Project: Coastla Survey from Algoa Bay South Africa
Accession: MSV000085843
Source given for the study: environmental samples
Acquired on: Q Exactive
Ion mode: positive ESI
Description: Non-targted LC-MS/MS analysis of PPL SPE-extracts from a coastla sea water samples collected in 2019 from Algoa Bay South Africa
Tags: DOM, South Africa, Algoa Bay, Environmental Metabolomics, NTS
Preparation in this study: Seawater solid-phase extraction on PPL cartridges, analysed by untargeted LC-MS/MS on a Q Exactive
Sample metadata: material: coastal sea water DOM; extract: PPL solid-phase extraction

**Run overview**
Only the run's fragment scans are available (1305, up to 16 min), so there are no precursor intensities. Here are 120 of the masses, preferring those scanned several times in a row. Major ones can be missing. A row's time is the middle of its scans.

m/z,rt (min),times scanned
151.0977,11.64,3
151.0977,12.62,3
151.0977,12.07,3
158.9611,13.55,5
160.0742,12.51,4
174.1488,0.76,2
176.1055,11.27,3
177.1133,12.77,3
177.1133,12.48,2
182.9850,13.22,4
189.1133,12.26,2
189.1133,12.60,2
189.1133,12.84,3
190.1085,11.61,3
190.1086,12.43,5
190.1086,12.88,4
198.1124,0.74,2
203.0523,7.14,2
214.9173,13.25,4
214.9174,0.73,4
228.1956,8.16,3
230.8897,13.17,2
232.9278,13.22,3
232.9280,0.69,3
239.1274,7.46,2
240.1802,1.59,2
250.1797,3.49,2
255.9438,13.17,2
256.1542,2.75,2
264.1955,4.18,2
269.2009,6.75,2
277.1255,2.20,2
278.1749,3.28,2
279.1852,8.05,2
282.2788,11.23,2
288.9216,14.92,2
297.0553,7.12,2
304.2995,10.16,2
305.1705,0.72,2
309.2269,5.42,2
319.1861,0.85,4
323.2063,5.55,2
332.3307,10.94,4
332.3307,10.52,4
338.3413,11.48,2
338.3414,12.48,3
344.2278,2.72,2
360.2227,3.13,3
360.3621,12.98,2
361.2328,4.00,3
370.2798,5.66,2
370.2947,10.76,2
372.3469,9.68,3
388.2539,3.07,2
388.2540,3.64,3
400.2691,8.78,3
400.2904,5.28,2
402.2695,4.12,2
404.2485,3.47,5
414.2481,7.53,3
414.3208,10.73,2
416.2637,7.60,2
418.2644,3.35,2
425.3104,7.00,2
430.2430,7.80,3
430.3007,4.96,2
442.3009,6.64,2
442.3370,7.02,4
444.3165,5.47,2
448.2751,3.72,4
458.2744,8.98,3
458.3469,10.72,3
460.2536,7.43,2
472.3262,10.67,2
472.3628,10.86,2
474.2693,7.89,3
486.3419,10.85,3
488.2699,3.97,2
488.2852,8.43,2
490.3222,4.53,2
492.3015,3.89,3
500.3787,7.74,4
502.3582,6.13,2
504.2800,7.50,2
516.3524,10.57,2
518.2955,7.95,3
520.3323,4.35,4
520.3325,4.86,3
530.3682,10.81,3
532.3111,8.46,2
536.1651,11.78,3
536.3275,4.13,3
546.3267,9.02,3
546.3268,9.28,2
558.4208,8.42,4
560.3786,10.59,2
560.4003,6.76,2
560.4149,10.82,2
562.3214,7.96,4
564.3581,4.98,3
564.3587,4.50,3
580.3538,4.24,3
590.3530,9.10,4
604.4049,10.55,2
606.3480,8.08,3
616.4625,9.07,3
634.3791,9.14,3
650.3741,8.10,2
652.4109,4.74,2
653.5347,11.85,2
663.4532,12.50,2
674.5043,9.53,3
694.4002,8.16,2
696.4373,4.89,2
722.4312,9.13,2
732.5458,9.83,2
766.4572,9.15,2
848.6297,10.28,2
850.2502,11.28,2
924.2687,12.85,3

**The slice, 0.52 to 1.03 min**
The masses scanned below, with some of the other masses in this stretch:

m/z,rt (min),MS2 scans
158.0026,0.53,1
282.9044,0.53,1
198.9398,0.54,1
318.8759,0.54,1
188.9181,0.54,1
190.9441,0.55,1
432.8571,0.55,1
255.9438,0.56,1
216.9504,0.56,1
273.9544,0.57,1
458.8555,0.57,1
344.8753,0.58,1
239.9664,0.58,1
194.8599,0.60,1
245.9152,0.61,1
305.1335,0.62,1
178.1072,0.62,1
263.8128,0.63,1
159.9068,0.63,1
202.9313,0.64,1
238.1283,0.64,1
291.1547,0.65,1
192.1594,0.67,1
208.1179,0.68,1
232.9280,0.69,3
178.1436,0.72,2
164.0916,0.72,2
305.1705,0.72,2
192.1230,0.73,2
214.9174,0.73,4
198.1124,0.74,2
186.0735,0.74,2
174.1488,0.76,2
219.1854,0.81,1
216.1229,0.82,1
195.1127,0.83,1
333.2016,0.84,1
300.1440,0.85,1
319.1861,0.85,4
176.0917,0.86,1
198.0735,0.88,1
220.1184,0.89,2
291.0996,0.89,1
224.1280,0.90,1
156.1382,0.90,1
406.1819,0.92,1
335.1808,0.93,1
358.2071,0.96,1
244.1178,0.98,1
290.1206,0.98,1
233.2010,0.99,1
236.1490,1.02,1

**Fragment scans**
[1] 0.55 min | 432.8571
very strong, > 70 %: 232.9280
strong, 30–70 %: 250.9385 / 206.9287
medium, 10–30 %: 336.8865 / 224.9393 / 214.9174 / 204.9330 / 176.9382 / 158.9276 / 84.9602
Likely inorganic or metal-containing ion. (p = 0.80)

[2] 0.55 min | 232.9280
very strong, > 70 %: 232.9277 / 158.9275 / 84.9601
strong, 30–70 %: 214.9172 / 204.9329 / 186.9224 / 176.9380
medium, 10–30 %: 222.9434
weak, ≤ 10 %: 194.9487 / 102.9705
Likely inorganic or metal-containing ion. (p = 0.80)

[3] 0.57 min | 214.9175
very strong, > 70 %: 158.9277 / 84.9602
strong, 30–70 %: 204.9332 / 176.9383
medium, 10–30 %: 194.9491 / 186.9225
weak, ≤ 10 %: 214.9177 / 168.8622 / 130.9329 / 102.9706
Likely inorganic or metal-containing ion. (p = 0.80)

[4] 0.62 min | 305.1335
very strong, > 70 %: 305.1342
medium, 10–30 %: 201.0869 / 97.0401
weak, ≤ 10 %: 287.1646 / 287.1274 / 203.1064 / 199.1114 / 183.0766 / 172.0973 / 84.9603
Fragments with one fitting formula: 172.0973 C8H14NO3+, 97.0401 C4H5N2O+. Formula candidates: C12H21N2O7+, score 0.38. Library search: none.

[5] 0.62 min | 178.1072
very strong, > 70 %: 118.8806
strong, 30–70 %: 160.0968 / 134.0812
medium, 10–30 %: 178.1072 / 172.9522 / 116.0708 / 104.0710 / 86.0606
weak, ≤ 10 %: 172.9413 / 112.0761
Likely formula C7H15NO4 ([M+H]+, ion C7H16NO4+). (p = 0.92).
Ranked candidates for C7H15NO4 [M+H]+:
N-methyldeoxynojirimycin, CN1CC(O)C(O)C(O)C1CO: 25%
2-[(1R)-1,2-dihydroxyethyl]-1-methylpyrrolidine-3,4-diol, CN1CC(O)C(O)C1C(O)CO: 7%
4-amino-4,6-dimethyloxane-2,5,5-triol, CC1OC(O)CC(C)(N)C1(O)O: 6%
not listed: 62%
Peaks:
m/z 86.0606 C4H8NO+ loss of C3H8O3
m/z 104.0710 C4H10NO2+ loss of C3H6O2
m/z 112.0761 C6H10NO+
m/z 116.0708 C5H10NO2+ loss of C2H6O2
m/z 134.0812 C5H12NO3+ loss of C2H4O
m/z 160.0968 C7H14NO3+ loss of H2O
m/z 178.1072 C7H16NO4+ precursor

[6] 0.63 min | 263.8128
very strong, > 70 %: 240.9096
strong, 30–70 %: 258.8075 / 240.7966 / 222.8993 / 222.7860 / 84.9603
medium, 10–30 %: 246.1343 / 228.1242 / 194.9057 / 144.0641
Likely inorganic or metal-containing ion. (p = 0.65)

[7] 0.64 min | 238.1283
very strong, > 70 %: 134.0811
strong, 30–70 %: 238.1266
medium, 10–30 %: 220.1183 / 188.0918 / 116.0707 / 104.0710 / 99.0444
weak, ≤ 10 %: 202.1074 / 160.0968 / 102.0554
Ion formula C9H20NO6+; adduct and structure open. (p = 1.00).
Peaks:
m/z 99.0444 C5H7O2+
m/z 102.0554 C4H8NO2+ loss of C5H12O4
m/z 104.0710 C4H10NO2+ loss of C5H10O4
m/z 116.0707 C5H10NO2+ loss of C4H10O4
m/z 134.0811 C5H12NO3+ loss of C4H8O3
m/z 160.0968 C7H14NO3+ loss of C2H6O3
m/z 188.0918 C8H14NO4+
m/z 202.1074 C9H16NO4+ loss of 2 H2O
m/z 220.1183 C9H18NO5+ loss of H2O
m/z 238.1266 C9H20NO6+ precursor

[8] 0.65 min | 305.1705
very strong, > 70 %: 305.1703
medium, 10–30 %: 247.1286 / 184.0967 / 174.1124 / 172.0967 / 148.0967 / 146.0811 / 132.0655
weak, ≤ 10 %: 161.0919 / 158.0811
Tentative composition C13H25N2O6+. (p = 0.81).
Peaks:
m/z 132.0655 C5H10NO3+ loss of C8H15NO3
m/z 146.0811 C6H12NO3+ loss of C7H13NO3
m/z 148.0967 C6H14NO3+ loss of C7H11NO3
m/z 158.0811 C7H12NO3+ loss of C6H13NO3
m/z 161.0919 C6H13N2O3+ loss of C7H12O3
m/z 172.0967 C8H14NO3+ loss of C5H11NO3
m/z 174.1124 C8H16NO3+ loss of C5H9NO3
m/z 184.0967 C9H14NO3+ loss of C4H11NO3
m/z 247.1286 C10H19N2O5+ loss of C3H6O
m/z 305.1703 C13H25N2O6+ precursor

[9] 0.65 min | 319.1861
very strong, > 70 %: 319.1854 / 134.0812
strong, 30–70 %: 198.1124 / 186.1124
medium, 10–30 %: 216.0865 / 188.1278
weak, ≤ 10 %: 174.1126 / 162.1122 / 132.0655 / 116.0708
Tentative composition C14H27N2O6+. (p = 0.70).
Peaks:
m/z 116.0708 C5H10NO2+
m/z 132.0655 C5H10NO3+ loss of C9H17NO3
m/z 134.0812 C5H12NO3+ loss of C9H15NO3
m/z 162.1122 C7H16NO3+ loss of C7H11NO3
m/z 174.1126 C8H16NO3+ loss of C6H11NO3
m/z 186.1124 C9H16NO3+ loss of C5H11NO3
m/z 188.1278 C9H18NO3+ loss of C5H9NO3
m/z 198.1124 C10H16NO3+ loss of C4H11NO3
m/z 216.0865 C9H14NO5+ loss of C5H13NO
m/z 319.1854 C14H27N2O6+ precursor

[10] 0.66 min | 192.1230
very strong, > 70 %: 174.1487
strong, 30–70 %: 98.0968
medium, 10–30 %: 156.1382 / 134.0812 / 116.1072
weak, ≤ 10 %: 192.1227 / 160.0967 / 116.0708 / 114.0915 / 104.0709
Tentative composition C8H18NO4+. A better scan would help confirm this.

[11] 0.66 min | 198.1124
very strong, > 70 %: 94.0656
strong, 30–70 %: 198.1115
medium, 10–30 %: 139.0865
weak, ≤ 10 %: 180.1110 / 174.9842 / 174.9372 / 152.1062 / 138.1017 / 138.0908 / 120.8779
Likely formula C10H15NO3 ([M+H]+, ion C10H16NO3+). (p = 0.84).
Peaks:
m/z 94.0656 C6H8N+ loss of C4H8O3
m/z 198.1115 C10H16NO3+ precursor

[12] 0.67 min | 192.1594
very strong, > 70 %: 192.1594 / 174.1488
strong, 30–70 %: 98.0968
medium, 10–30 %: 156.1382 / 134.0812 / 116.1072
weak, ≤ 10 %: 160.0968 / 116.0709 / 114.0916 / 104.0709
[M+H]+ of Triisopropanolamine (C9H21NO3); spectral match. CC(O)CN(CC(C)O)CC(C)O Regioisomers cannot be ruled out by MS2.
Peaks:
m/z 98.0968 C6H12N+
m/z 114.0916 C6H12NO+
m/z 116.1072 C6H14NO+ loss of C3H8O2
m/z 156.1382 C9H18NO+ loss of 2 H2O
m/z 174.1488 C9H20NO2+ loss of H2O
m/z 192.1594 C9H22NO3+ precursor

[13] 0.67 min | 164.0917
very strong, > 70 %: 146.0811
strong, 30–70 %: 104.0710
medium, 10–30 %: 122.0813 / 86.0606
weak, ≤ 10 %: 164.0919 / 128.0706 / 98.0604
Likely formula C6H13NO4 ([M+H]+, ion C6H14NO4+). (p = 0.94).
Ranked candidates for C6H13NO4 [M+H]+:
3-(2,3-dihydroxypropylamino)propanoic acid, O=C(O)CCNCC(O)CO: 14%
[bis(2-hydroxyethyl)amino] acetate, CC(=O)ON(CCO)CCO: 8%
not listed: 78%
Peaks:
m/z 86.0606 C4H8NO+ loss of C2H6O3
m/z 104.0710 C4H10NO2+ loss of C2H4O2
m/z 122.0813 C4H12NO3+ loss of C2H2O
m/z 128.0706 C6H10NO2+ loss of 2 H2O
m/z 146.0811 C6H12NO3+ loss of H2O
m/z 164.0919 C6H14NO4+ precursor

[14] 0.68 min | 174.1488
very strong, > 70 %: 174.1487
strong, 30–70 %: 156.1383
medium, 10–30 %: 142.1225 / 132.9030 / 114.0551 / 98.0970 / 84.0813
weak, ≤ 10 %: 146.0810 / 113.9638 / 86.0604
Likely formula C9H19NO2 ([M+H]+, ion C9H20NO2+). (p = 0.79).
Peaks:
m/z 84.0813 C5H10N+ loss of C4H10O2
m/z 86.0604 C4H8NO+ loss of C5H12O
m/z 98.0970 C6H12N+ loss of C3H8O2
m/z 142.1225 C8H16NO+ loss of CH4O
m/z 156.1383 C9H18NO+ loss of H2O
m/z 174.1487 C9H20NO2+ precursor

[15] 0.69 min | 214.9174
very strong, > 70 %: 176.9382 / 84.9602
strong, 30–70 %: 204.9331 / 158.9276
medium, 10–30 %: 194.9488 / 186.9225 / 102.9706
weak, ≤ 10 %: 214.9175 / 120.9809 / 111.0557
Likely inorganic or metal-containing ion. (p = 0.80)

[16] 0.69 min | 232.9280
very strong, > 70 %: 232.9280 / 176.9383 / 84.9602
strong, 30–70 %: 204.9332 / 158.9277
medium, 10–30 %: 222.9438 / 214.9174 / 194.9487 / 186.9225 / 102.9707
Likely inorganic or metal-containing ion. (p = 0.80)

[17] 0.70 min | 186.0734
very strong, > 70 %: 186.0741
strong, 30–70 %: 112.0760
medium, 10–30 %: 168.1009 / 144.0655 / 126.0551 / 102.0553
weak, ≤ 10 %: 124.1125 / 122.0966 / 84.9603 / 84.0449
Comes out with scan 13, and together they fit one molecule, C6H13NO4, as [M+H]+ there and [M+Na]+ here. That would make the ion C6H13NNaO4+.
Peaks:
m/z 84.0449 C4H6NO+
m/z 102.0553 C4H8NO2+ loss of C2H5NaO2
m/z 112.0760 C6H10NO+
m/z 126.0551 C6H8NO2+
m/z 144.0655 C6H10NO3+
m/z 186.0741 C6H13NNaO4+ precursor

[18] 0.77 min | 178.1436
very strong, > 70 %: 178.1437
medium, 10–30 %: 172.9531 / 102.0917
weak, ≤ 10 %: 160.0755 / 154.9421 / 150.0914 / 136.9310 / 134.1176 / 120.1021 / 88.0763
Ion formula C8H20NO3+; adduct and structure open. (p = 0.95). Class: Organonitrogen compounds.
Ranked candidates for C8H20NO3 [M]+:
bis(2-hydroxyethyl)-(3-hydroxypropyl)-methylazanium, C[N+](CCO)(CCO)CCCO: 36%
bis(2-hydroxyethyl)-(2-hydroxypropyl)-methylazanium, CC(O)C[N+](C)(CCO)CCO: 3%
not listed: 61%
Peaks:
m/z 88.0763 C4H10NO+ loss of C4H10O2
m/z 102.0917 C5H12NO+ loss of C3H8O2
m/z 120.1021 C5H14NO2+ loss of C3H6O
m/z 134.1176 C6H16NO2+ loss of C2H4O
m/z 178.1437 C8H20NO3+ precursor

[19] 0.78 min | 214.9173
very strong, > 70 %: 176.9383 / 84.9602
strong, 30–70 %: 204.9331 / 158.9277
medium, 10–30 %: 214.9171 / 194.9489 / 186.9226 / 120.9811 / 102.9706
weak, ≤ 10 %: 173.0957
Likely inorganic or metal-containing ion. (p = 0.80)

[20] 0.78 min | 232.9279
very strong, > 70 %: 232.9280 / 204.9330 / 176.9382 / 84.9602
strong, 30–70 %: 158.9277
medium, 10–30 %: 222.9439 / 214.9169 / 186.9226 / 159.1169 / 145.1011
Likely inorganic or metal-containing ion. A better scan would help confirm this. (p = 0.78)

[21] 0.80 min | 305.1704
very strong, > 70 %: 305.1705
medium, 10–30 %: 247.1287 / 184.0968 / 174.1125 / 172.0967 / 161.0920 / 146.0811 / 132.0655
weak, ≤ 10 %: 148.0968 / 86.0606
Tentative composition C13H25N2O6+. (p = 0.81).
Peaks:
m/z 86.0606 C4H8NO+
m/z 132.0655 C5H10NO3+ loss of C8H15NO3
m/z 146.0811 C6H12NO3+ loss of C7H13NO3
m/z 148.0968 C6H14NO3+ loss of C7H11NO3
m/z 161.0920 C6H13N2O3+ loss of C7H12O3
m/z 172.0967 C8H14NO3+ loss of C5H11NO3
m/z 174.1125 C8H16NO3+ loss of C5H9NO3
m/z 184.0968 C9H14NO3+ loss of C4H11NO3
m/z 247.1287 C10H19N2O5+ loss of C3H6O
m/z 305.1705 C13H25N2O6+ precursor

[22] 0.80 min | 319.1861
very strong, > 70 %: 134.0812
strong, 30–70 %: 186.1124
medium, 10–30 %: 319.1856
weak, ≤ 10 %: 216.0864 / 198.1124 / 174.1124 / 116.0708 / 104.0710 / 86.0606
Tentative composition C14H27N2O6+. (p = 0.70).
Peaks:
m/z 104.0710 C4H10NO2+
m/z 116.0708 C5H10NO2+
m/z 134.0812 C5H12NO3+ loss of C9H15NO3
m/z 186.1124 C9H16NO3+ loss of C5H11NO3
m/z 198.1124 C10H16NO3+ loss of C4H11NO3
m/z 319.1856 C14H27N2O6+ precursor

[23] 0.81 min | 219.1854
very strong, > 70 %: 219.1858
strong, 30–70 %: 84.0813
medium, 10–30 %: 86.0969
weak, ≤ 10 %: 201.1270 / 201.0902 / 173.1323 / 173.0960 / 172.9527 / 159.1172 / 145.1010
Likely formula C14H22N2 ([M+H]+, ion C14H23N2+). (p = 0.83).
Peaks:
m/z 84.0813 C5H10N+ loss of C9H13N
m/z 86.0969 C5H12N+ loss of C9H11N
m/z 145.1010 C11H13+ loss of C3H10N2
m/z 159.1172 C12H15+ loss of C2H8N2
m/z 173.1323 C13H17+ loss of CH6N2
m/z 219.1858 C14H23N2+ precursor

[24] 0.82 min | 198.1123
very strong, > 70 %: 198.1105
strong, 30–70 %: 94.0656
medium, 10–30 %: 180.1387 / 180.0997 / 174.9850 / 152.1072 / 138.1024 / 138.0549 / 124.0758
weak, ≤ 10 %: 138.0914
Losses from the precursor: CH2O2 to 152.1072, C2H4O2 to 138.0914. Fragments with one fitting formula: 152.1072 C9H14NO+, 138.1024 C7H12N3+, 138.0914 C8H12NO+, 138.0549 C7H8NO2+, 124.0758 C7H10NO+, 94.0656 C6H8N+. No formula scored well. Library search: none.

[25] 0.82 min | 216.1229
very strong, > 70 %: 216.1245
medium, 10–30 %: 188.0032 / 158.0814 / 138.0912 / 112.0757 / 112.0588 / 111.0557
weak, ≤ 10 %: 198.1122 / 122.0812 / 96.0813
Likely formula C10H17NO4 ([M+H]+, ion C10H18NO4+). (p = 0.83).
Peaks:
m/z 96.0813 C6H10N+ loss of C4H8O4
m/z 112.0757 C6H10NO+ loss of C4H8O3
m/z 122.0812 C4H12NO3+ loss of C6H6O
m/z 138.0912 C8H12NO+ loss of C2H6O3
m/z 158.0814 C7H12NO3+ loss of C3H6O
m/z 198.1122 C10H16NO3+ loss of H2O
m/z 216.1245 C10H18NO4+ precursor

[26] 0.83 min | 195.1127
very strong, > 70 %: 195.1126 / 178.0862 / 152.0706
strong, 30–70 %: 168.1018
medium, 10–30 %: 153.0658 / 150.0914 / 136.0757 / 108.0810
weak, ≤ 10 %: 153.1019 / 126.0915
Ion formula C10H15N2O2+; adduct and structure open. (p = 0.99).
Peaks:
m/z 108.0810 C7H10N+ loss of C3H5NO2
m/z 126.0915 C7H12NO+ loss of C3H3NO
m/z 136.0757 C8H10NO+ loss of C2H5NO
m/z 150.0914 C9H12NO+ loss of CH3NO
m/z 152.0706 C8H10NO2+ loss of C2H5N
m/z 153.0658 C7H9N2O2+ loss of C3H6
m/z 153.1019 C8H13N2O+ loss of C2H2O
m/z 168.1018 C9H14NO2+ loss of HCN
m/z 178.0862 C10H12NO2+ loss of NH3
m/z 195.1126 C10H15N2O2+ precursor

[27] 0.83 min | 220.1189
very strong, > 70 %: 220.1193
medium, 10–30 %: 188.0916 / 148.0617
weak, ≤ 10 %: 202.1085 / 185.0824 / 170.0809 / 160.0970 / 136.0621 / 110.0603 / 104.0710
[M+H]+ of C10H13N5O; best candidate, uncertain: Zeatin, CC(=CCNc1nc[nH]c2ncnc1-2)CO. (p = 0.57). Class: Imidazopyrimidines.
Ranked candidates for C10H13N5O [M+H]+:
Zeatin, CC(=CCNc1nc[nH]c2ncnc1-2)CO: 57%
not listed: 43%
Peaks:
m/z 110.0603 C6H8NO+ loss of C4H6N4
m/z 136.0621 C5H6N5+ loss of C5H8O
m/z 148.0617 C6H6N5+ loss of C4H8O
m/z 185.0824 C10H9N4+ loss of H2O + NH3
m/z 202.1085 C10H12N5+ loss of H2O
m/z 220.1193 C10H14N5O+ precursor

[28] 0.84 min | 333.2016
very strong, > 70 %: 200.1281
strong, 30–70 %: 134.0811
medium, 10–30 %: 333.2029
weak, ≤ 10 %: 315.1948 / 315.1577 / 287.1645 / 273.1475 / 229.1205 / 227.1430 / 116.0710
Likely formula C15H28N2O6 ([M+H]+, ion C15H29N2O6+). (p = 0.75).
Peaks:
m/z 116.0710 C5H10NO2+
m/z 134.0811 C5H12NO3+ loss of C10H17NO3
m/z 200.1281 C10H18NO3+ loss of C5H11NO3
m/z 333.2029 C15H29N2O6+ precursor

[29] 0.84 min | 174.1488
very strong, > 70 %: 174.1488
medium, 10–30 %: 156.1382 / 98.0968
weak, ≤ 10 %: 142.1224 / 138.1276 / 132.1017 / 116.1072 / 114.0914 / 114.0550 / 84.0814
Ion formula C9H20NO2+; adduct and structure open. (p = 1.00).
Peaks:
m/z 84.0814 C5H10N+ loss of C4H10O2
m/z 98.0968 C6H12N+ loss of C3H8O2
m/z 114.0914 C6H12NO+ loss of C3H8O
m/z 116.1072 C6H14NO+ loss of C3H6O
m/z 138.1276 C9H16N+ loss of 2 H2O
m/z 156.1382 C9H18NO+ loss of H2O
m/z 174.1488 C9H20NO2+ precursor

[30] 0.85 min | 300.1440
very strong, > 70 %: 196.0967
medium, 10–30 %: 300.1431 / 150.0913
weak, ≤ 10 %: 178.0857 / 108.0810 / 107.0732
Formula candidates: C14H22NO6+, score 0.89. If C14H22NO6+: assigned product ions: 196.0967 C10H14NO3+, 178.0857 C10H12NO2+, 150.0913 C9H12NO+. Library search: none.

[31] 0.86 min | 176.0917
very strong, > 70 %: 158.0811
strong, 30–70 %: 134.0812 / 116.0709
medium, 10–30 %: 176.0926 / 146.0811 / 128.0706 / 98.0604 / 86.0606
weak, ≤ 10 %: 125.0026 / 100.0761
Likely formula C7H13NO4 ([M+H]+, ion C7H14NO4+). (p = 0.92).
Ranked candidates for C7H13NO4 [M+H]+:
CC(=O)NC1COC(CO)C1O: 20%
CC(=O)N1CC(O)C(O)C1CO: 16%
not listed: 64%
Peaks:
m/z 86.0606 C4H8NO+ loss of C3H6O3
m/z 98.0604 C5H8NO+ loss of C2H6O3
m/z 116.0709 C5H10NO2+ loss of C2H4O2
m/z 128.0706 C6H10NO2+ loss of CH4O2
m/z 134.0812 C5H12NO3+ loss of C2H2O
m/z 146.0811 C6H12NO3+ loss of CH2O
m/z 158.0811 C7H12NO3+ loss of H2O
m/z 176.0926 C7H14NO4+ precursor

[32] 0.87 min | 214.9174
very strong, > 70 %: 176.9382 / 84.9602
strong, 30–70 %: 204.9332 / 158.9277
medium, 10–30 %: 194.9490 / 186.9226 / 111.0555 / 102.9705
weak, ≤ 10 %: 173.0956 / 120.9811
Likely inorganic or metal-containing ion. (p = 0.80)

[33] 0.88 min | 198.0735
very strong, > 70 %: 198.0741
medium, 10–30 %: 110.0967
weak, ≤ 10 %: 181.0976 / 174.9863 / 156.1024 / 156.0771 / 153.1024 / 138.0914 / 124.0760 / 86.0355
Comes out with scan 31, and the two masses fit one molecule, C7H13NO4, as [M+H]+ there and [M+Na]+ here. The ion is then C7H13NNaO4+.

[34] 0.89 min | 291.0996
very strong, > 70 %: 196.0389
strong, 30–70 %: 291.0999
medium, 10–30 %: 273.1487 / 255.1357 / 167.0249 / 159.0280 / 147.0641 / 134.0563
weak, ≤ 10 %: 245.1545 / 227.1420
No formula scored well. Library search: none.

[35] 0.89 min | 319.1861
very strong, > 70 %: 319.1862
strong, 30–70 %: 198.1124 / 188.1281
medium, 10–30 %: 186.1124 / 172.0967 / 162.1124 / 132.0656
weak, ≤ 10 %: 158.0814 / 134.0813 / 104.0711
Tentative composition C14H27N2O6+. (p = 0.83).
Peaks:
m/z 104.0711 C4H10NO2+
m/z 132.0656 C5H10NO3+ loss of C9H17NO3
m/z 134.0813 C5H12NO3+ loss of C9H15NO3
m/z 158.0814 C7H12NO3+ loss of C7H15NO3
m/z 162.1124 C7H16NO3+ loss of C7H11NO3
m/z 172.0967 C8H14NO3+ loss of C6H13NO3
m/z 186.1124 C9H16NO3+ loss of C5H11NO3
m/z 188.1281 C9H18NO3+ loss of C5H9NO3
m/z 198.1124 C10H16NO3+ loss of C4H11NO3
m/z 319.1862 C14H27N2O6+ precursor

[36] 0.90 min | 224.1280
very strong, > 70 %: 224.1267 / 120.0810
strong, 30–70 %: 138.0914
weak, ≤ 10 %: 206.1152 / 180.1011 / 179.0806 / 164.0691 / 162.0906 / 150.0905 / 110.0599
Formula candidates: C12H18NO3+, score 0.92. Top candidate: [M+H]+ of C12H17NO3. If C12H18NO3+: peaks explained: 138.0914 C8H12NO+, 120.0810 C8H10N+, 110.0599 C6H8NO+. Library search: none.

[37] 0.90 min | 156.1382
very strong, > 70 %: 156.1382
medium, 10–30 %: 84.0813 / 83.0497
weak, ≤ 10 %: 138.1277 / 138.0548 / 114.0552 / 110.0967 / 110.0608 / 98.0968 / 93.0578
Ion formula C9H18NO+; adduct and structure open. (p = 0.99).
Peaks:
m/z 83.0497 C5H7O+ loss of C4H11N
m/z 84.0813 C5H10N+ loss of C4H8O
m/z 98.0968 C6H12N+ loss of C3H6O
m/z 110.0967 C7H12N+ loss of C2H6O
m/z 138.1277 C9H16N+ loss of H2O
m/z 156.1382 C9H18NO+ precursor

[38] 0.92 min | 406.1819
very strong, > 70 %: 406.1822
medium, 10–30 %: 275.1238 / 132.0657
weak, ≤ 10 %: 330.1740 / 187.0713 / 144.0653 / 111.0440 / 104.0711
Formula candidates: C16H28N3O9+, score 0.70. If C16H28N3O9+: fragment formulas: 275.1238 C11H19N2O6+, 187.0713 C7H11N2O4+, 144.0653 C6H10NO3+, 132.0657 C5H10NO3+, 111.0440 C6H7O2+, 104.0711 C4H10NO2+. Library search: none.

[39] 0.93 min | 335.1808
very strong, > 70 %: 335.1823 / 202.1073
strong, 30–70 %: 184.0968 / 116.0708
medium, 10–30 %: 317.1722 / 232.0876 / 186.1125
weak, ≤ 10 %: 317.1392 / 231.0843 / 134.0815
Tentative composition C14H27N2O7+. (p = 0.56).
Peaks:
m/z 116.0708 C5H10NO2+
m/z 134.0815 C5H12NO3+
m/z 184.0968 C9H14NO3+ loss of C5H13NO4
m/z 186.1125 C9H16NO3+ loss of C5H11NO4
m/z 202.1073 C9H16NO4+ loss of C5H11NO3
m/z 317.1722 C14H25N2O6+ loss of H2O
m/z 335.1823 C14H27N2O7+ precursor

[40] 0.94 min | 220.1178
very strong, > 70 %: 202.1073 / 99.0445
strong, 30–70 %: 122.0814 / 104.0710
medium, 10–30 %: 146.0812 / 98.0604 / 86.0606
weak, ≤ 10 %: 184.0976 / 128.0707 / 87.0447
Likely formula C9H17NO5 ([M+H]+, ion C9H18NO5+). (p = 0.88). Class: Organooxygen compounds. A better scan would help confirm this.
Peaks:
m/z 86.0606 C4H8NO+ loss of C5H10O4
m/z 98.0604 C5H8NO+ loss of C4H10O4
m/z 99.0445 C5H7O2+ loss of C4H11NO3
m/z 104.0710 C4H10NO2+ loss of C5H8O3
m/z 122.0814 C4H12NO3+ loss of C5H6O2
m/z 146.0812 C6H12NO3+ loss of C3H6O2
m/z 202.1073 C9H16NO4+ loss of H2O

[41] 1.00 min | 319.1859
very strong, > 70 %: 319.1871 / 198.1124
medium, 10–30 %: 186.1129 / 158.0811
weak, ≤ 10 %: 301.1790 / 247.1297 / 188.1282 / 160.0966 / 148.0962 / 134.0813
Tentative composition C14H27N2O6+. (p = 0.82).
Peaks:
m/z 134.0813 C5H12NO3+ loss of C9H15NO3
m/z 148.0962 C6H14NO3+ loss of C8H13NO3
m/z 158.0811 C7H12NO3+ loss of C7H15NO3
m/z 160.0966 C7H14NO3+ loss of C7H13NO3
m/z 186.1129 C9H16NO3+ loss of C5H11NO3
m/z 188.1282 C9H18NO3+ loss of C5H9NO3
m/z 198.1124 C10H16NO3+ loss of C4H11NO3
m/z 247.1297 C10H19N2O5+ loss of C4H8O
m/z 319.1871 C14H27N2O6+ precursor

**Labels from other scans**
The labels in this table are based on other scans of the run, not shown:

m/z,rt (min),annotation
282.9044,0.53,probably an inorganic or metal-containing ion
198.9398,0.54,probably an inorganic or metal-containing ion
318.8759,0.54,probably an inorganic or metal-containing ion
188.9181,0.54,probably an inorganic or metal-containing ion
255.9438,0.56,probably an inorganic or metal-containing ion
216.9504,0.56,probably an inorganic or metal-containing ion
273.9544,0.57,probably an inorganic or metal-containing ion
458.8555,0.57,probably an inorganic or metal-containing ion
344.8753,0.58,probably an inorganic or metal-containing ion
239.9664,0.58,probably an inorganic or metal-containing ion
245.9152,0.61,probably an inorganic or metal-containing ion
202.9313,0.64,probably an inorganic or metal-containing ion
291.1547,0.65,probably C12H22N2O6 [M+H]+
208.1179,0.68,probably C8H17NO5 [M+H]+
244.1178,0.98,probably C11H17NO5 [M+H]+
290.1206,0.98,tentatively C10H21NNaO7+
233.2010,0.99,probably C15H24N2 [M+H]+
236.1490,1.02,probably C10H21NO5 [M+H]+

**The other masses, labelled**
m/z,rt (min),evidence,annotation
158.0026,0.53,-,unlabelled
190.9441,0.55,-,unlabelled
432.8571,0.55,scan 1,probably an inorganic or metal-containing ion
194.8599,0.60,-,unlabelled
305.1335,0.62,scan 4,unlabelled
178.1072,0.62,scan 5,probably C7H15NO4 [M+H]+
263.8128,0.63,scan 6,probably an inorganic or metal-containing ion
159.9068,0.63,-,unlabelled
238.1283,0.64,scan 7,C9H20NO6+
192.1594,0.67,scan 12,"putatively Triisopropanolamine, C9H21NO3 [M+H]+, usually a lab contaminant"
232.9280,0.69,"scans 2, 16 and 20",probably an inorganic or metal-containing ion
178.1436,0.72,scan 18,C8H20NO3+
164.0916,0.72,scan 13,probably C6H13NO4 [M+H]+
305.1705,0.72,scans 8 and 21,tentatively C13H25N2O6+
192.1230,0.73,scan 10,tentatively C8H18NO4+
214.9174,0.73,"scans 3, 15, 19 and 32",probably an inorganic or metal-containing ion
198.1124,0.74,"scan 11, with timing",probably [M+H-H2O]+ of the molecule that gives 216.1229 (C10H17NO4)
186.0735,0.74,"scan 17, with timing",probably [M+Na]+ of the molecule that gives 164.0916 (C6H13NO4)
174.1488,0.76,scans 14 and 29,probably C9H19NO2 [M+H]+
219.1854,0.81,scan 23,probably C14H22N2 [M+H]+
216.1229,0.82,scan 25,probably C10H17NO4 [M+H]+
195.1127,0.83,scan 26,C10H15N2O2+
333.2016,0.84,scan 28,probably C15H28N2O6 [M+H]+
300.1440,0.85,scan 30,unlabelled
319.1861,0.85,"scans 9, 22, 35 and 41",tentatively C14H27N2O6+
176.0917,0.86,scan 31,probably C7H13NO4 [M+H]+
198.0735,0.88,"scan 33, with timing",probably [M+Na]+ of the molecule that gives 176.0917 (C7H13NO4)
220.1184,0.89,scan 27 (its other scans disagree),"tentatively Zeatin, C10H13N5O [M+H]+"
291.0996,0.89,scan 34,unlabelled
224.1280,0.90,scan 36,unlabelled
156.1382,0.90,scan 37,C9H18NO+
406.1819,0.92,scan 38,unlabelled
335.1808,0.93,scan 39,tentatively C14H27N2O7+
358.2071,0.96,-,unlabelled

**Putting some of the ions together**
- At 0.72 min, 2 masses probably come from one molecule, C6H13NO4: 164.0916 [M+H]+ and 186.0735 [M+Na]+.
- At 0.82 min, 2 masses probably come from one molecule, C10H17NO4: 216.1229 [M+H]+ and 198.1124 [M+H-H2O]+.
- At 0.86 min, 2 masses probably come from one molecule, C7H13NO4: 176.0917 [M+H]+ and 198.0735 [M+Na]+.